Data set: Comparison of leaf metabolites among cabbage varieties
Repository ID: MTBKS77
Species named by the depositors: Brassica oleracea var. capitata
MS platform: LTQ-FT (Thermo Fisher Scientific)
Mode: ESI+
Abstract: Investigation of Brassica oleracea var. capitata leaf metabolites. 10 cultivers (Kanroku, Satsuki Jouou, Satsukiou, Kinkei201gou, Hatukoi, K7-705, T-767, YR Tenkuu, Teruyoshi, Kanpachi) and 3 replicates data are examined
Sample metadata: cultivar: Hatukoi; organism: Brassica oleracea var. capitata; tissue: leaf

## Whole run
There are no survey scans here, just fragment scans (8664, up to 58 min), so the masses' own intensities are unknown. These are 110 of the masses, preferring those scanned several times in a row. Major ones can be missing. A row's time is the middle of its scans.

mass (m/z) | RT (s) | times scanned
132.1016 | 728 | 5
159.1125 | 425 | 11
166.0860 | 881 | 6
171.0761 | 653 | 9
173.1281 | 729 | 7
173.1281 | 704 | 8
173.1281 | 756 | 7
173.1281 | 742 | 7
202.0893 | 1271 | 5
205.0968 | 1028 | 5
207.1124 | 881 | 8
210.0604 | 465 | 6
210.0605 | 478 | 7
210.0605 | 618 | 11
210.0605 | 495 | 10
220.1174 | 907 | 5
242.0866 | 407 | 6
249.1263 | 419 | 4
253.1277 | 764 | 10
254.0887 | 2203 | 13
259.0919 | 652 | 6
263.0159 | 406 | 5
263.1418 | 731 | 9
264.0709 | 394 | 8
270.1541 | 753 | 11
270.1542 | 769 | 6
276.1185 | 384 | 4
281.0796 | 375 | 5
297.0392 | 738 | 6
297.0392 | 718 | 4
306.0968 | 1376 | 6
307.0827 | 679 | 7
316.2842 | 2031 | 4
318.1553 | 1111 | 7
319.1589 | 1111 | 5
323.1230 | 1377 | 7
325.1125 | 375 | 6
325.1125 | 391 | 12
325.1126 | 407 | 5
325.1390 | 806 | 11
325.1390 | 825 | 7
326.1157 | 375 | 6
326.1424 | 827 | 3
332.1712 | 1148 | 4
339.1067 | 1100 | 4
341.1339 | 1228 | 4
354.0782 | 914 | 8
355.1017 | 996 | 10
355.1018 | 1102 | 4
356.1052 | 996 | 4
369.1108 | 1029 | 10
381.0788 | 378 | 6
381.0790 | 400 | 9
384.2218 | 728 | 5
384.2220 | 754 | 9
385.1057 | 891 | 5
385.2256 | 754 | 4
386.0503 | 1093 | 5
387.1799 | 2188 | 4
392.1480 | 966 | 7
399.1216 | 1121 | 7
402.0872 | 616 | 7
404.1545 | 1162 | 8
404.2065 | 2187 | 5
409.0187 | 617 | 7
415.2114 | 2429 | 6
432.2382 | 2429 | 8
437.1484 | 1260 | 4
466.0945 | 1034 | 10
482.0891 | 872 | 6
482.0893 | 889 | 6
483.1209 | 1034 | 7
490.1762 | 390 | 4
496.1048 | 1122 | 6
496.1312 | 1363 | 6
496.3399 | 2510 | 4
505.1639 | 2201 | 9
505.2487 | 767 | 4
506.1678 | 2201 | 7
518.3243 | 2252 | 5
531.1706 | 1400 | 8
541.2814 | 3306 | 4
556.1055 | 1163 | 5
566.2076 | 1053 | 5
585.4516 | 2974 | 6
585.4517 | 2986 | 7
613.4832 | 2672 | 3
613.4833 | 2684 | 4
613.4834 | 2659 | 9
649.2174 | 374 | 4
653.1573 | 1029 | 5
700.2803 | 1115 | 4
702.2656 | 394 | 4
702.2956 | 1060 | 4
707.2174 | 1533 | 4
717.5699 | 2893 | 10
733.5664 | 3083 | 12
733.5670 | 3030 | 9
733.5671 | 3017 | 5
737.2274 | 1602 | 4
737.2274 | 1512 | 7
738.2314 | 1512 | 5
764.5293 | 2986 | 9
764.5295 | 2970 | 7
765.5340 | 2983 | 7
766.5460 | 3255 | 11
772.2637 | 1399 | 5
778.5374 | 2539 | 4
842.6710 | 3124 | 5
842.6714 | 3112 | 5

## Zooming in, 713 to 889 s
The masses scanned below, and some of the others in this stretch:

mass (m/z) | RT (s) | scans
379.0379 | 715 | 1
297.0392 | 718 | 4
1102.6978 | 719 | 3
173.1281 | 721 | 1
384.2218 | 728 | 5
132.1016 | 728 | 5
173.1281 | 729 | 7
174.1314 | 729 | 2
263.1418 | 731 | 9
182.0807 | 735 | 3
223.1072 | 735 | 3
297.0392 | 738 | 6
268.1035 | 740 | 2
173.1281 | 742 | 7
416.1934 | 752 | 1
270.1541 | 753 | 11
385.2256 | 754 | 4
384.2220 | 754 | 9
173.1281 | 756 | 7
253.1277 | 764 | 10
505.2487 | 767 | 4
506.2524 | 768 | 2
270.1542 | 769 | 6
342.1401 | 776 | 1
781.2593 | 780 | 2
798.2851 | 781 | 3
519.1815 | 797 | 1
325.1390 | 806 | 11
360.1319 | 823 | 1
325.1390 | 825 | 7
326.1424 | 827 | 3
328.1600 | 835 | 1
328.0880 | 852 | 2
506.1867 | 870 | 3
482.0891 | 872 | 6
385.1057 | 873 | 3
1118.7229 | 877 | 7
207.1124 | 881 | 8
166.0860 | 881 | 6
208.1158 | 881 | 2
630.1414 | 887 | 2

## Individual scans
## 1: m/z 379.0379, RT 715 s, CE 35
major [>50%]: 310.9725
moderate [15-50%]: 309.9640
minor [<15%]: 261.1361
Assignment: Reads as inorganic or metal-containing ion. Confidence 0.65.

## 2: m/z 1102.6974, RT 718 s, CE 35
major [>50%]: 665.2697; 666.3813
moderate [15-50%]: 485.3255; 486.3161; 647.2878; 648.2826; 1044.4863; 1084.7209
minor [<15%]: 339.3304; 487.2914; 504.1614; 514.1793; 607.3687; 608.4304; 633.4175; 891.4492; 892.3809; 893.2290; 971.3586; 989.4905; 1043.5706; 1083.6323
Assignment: Tentatively Aureobasidin A, CCC(C)C1NC(=O)C2CCCN2C(=O)C(Cc2ccccc2)N(C)C(=O)C(Cc2ccccc2)NC(=O)C(C(C)C)N(C)C(=O)C(C(C)CC)OC(=O)C(C(C)(C)O)N(C)C(=O)C(CC(C)C)NC(=O)C(C(C)C)N(C)C1=O or a related isomer (C60H92N8O11, [M+H]+). What was isolated is the M+1 isotope of that ion. Confidence 0.52.

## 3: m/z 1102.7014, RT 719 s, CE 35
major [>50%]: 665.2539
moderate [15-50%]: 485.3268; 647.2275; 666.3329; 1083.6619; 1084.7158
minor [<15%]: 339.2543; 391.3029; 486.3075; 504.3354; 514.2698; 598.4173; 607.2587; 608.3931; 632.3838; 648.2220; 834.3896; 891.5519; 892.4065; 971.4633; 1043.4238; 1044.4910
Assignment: Tentatively Aureobasidin A, CCC(C)C1NC(=O)C2CCCN2C(=O)C(Cc2ccccc2)N(C)C(=O)C(Cc2ccccc2)NC(=O)C(C(C)C)N(C)C(=O)C(C(C)CC)OC(=O)C(C(C)(C)O)N(C)C(=O)C(CC(C)C)NC(=O)C(C(C)C)N(C)C1=O or a related isomer (C60H92N8O11, [M+H]+). What was isolated is the M+1 isotope of that ion. Confidence 0.52.

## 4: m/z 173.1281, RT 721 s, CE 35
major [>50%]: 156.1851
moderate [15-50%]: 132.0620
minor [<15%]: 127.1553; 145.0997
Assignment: Composition C8H17N2O2+; not identified further. This scan alone may not settle the call. Much of the strong signal is not assigned to this ion.

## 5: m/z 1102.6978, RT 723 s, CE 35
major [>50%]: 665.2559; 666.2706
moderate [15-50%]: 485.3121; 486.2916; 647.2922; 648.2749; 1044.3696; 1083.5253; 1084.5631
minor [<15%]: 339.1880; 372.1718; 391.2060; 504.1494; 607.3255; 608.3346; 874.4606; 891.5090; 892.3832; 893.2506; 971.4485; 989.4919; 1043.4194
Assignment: Tentatively Aureobasidin A, CCC(C)C1NC(=O)C2CCCN2C(=O)C(Cc2ccccc2)N(C)C(=O)C(Cc2ccccc2)NC(=O)C(C(C)C)N(C)C(=O)C(C(C)CC)OC(=O)C(C(C)(C)O)N(C)C(=O)C(CC(C)C)NC(=O)C(C(C)C)N(C)C1=O or a related isomer (C60H92N8O11, [M+H]+). What was isolated is the M+1 isotope of that ion. Confidence 0.52.

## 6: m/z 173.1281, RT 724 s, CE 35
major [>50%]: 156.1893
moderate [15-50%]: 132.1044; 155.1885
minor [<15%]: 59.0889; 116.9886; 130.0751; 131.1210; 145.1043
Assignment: Composition C8H17N2O2+; not identified further. This scan alone may not settle the call. Much of the strong signal is not assigned to this ion.

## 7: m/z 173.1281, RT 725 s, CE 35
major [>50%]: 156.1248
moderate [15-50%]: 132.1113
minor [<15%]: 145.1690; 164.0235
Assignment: Composition C8H17N2O2+; not identified further. This scan alone may not settle the call. Confidence 0.97.

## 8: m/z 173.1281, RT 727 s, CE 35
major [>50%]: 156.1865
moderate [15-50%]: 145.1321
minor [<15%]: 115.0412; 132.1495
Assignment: Composition C8H17N2O2+; not identified further. This scan alone may not settle the call. Much of the strong signal is not assigned to this ion.

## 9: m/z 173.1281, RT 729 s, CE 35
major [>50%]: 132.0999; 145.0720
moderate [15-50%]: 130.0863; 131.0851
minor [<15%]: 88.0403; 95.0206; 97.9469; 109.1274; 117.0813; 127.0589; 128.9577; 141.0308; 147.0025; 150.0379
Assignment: Ion formula probably C8H17N2O2+. This scan alone may not settle the call. Much of the strong signal is not assigned to this ion.

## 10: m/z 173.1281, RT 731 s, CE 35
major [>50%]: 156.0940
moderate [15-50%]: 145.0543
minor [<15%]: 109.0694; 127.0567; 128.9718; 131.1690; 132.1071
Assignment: Ion formula probably C8H17N2O2+. This scan alone may not settle the call. Much of the strong signal is not assigned to this ion.

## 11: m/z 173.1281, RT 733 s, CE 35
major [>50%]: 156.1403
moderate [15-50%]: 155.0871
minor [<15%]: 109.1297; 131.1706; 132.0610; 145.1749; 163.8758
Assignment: Ion formula probably C8H17N2O2+. This scan alone may not settle the call. Much of the strong signal is not assigned to this ion.

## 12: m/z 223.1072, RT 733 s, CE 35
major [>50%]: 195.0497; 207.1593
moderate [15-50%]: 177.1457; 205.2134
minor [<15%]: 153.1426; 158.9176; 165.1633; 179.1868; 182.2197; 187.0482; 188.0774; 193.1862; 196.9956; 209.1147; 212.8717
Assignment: Composition C11H15N2O3+; not identified further. This ion alone may not settle the call. Much of the strong signal is not assigned to this ion.

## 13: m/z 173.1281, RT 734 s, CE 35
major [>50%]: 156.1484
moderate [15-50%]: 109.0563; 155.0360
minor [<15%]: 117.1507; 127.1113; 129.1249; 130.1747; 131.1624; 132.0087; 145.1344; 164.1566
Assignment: Ion formula probably C8H17N2O2+. This scan alone may not settle the call. Much of the strong signal is not assigned to this ion.

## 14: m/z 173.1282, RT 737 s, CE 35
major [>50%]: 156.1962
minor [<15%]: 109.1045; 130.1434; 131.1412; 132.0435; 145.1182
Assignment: Ion formula probably C8H17N2O2+. This scan alone may not settle the call. Much of the strong signal is not assigned to this ion.

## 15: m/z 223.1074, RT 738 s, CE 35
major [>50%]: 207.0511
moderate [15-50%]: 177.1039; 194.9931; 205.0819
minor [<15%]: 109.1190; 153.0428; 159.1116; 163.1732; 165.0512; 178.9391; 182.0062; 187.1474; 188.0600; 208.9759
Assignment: Composition C11H15N2O3+; not identified further. This ion alone may not settle the call. Much of the strong signal is not assigned to this ion.

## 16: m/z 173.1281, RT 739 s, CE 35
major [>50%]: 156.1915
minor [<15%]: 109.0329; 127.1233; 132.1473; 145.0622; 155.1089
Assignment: Composition C8H17N2O2+; not identified further. This scan alone may not settle the call. Much of the strong signal is not assigned to this ion.

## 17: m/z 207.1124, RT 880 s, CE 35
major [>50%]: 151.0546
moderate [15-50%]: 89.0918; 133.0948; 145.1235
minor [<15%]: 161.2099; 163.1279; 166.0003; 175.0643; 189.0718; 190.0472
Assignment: Ion formula probably C11H15N2O2+. This ion alone may not settle the call. Much of the strong signal is not assigned to this ion.

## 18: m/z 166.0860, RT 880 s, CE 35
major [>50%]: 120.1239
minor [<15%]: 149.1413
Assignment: Ion formula probably C9H12NO2+. This scan alone may not settle the call. Much of the strong signal is not assigned to this ion.

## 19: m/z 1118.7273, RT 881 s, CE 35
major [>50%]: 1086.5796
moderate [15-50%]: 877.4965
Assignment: Ion formula probably C60H96N9O11+. This ion alone may not settle the call. Much of the strong signal is not assigned to this ion.

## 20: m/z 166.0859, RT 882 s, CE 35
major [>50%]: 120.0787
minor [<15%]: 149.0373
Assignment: Ion formula probably C9H12NO2+. This scan alone may not settle the call.

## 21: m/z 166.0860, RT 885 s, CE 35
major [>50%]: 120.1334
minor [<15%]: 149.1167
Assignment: Ion formula probably C9H12NO2+. This scan alone may not settle the call. Much of the strong signal is not assigned to this ion.

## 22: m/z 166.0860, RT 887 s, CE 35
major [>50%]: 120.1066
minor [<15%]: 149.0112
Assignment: Ion formula probably C9H12NO2+. This scan alone may not settle the call. Much of the strong signal is not assigned to this ion.

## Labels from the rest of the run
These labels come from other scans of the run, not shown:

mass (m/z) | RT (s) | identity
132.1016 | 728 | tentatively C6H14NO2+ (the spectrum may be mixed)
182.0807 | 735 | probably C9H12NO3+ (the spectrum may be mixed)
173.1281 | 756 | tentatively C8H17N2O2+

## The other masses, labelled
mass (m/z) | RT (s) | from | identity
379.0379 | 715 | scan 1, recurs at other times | probably an inorganic or metal-containing ion (perhaps background, or a peak's tail)
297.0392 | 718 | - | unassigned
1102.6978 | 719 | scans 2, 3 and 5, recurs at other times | perhaps an isotope peak of C60H93N8O11+ (perhaps background, or a peak's tail)
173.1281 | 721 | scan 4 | probably C8H17N2O2+ (the spectrum may be mixed)
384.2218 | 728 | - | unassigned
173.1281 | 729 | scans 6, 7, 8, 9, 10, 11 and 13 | probably C8H17N2O2+ (the spectrum may be mixed)
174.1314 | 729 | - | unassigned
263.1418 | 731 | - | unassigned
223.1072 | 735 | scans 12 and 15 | probably C11H15N2O3+ (the spectrum may be mixed)
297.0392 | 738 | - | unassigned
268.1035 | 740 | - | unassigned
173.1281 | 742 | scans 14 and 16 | tentatively C8H17N2O2+ (the spectrum may be mixed)
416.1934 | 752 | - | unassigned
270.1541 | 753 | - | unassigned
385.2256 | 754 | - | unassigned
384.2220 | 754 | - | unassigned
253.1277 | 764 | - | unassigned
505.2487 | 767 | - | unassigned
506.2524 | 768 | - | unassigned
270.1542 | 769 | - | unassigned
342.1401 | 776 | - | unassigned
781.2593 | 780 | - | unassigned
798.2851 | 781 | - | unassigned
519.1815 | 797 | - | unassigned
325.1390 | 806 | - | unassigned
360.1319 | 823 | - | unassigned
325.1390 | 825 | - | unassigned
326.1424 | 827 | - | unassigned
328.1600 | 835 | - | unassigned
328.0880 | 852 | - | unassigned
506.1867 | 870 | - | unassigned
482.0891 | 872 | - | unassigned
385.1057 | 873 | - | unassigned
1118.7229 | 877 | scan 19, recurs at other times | tentatively C60H96N9O11+ (the spectrum may be mixed) (perhaps background, or a peak's tail)
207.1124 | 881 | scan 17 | tentatively C11H15N2O2+ (the spectrum may be mixed)
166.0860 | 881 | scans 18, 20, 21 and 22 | tentatively C9H12NO2+ (the spectrum may be mixed)
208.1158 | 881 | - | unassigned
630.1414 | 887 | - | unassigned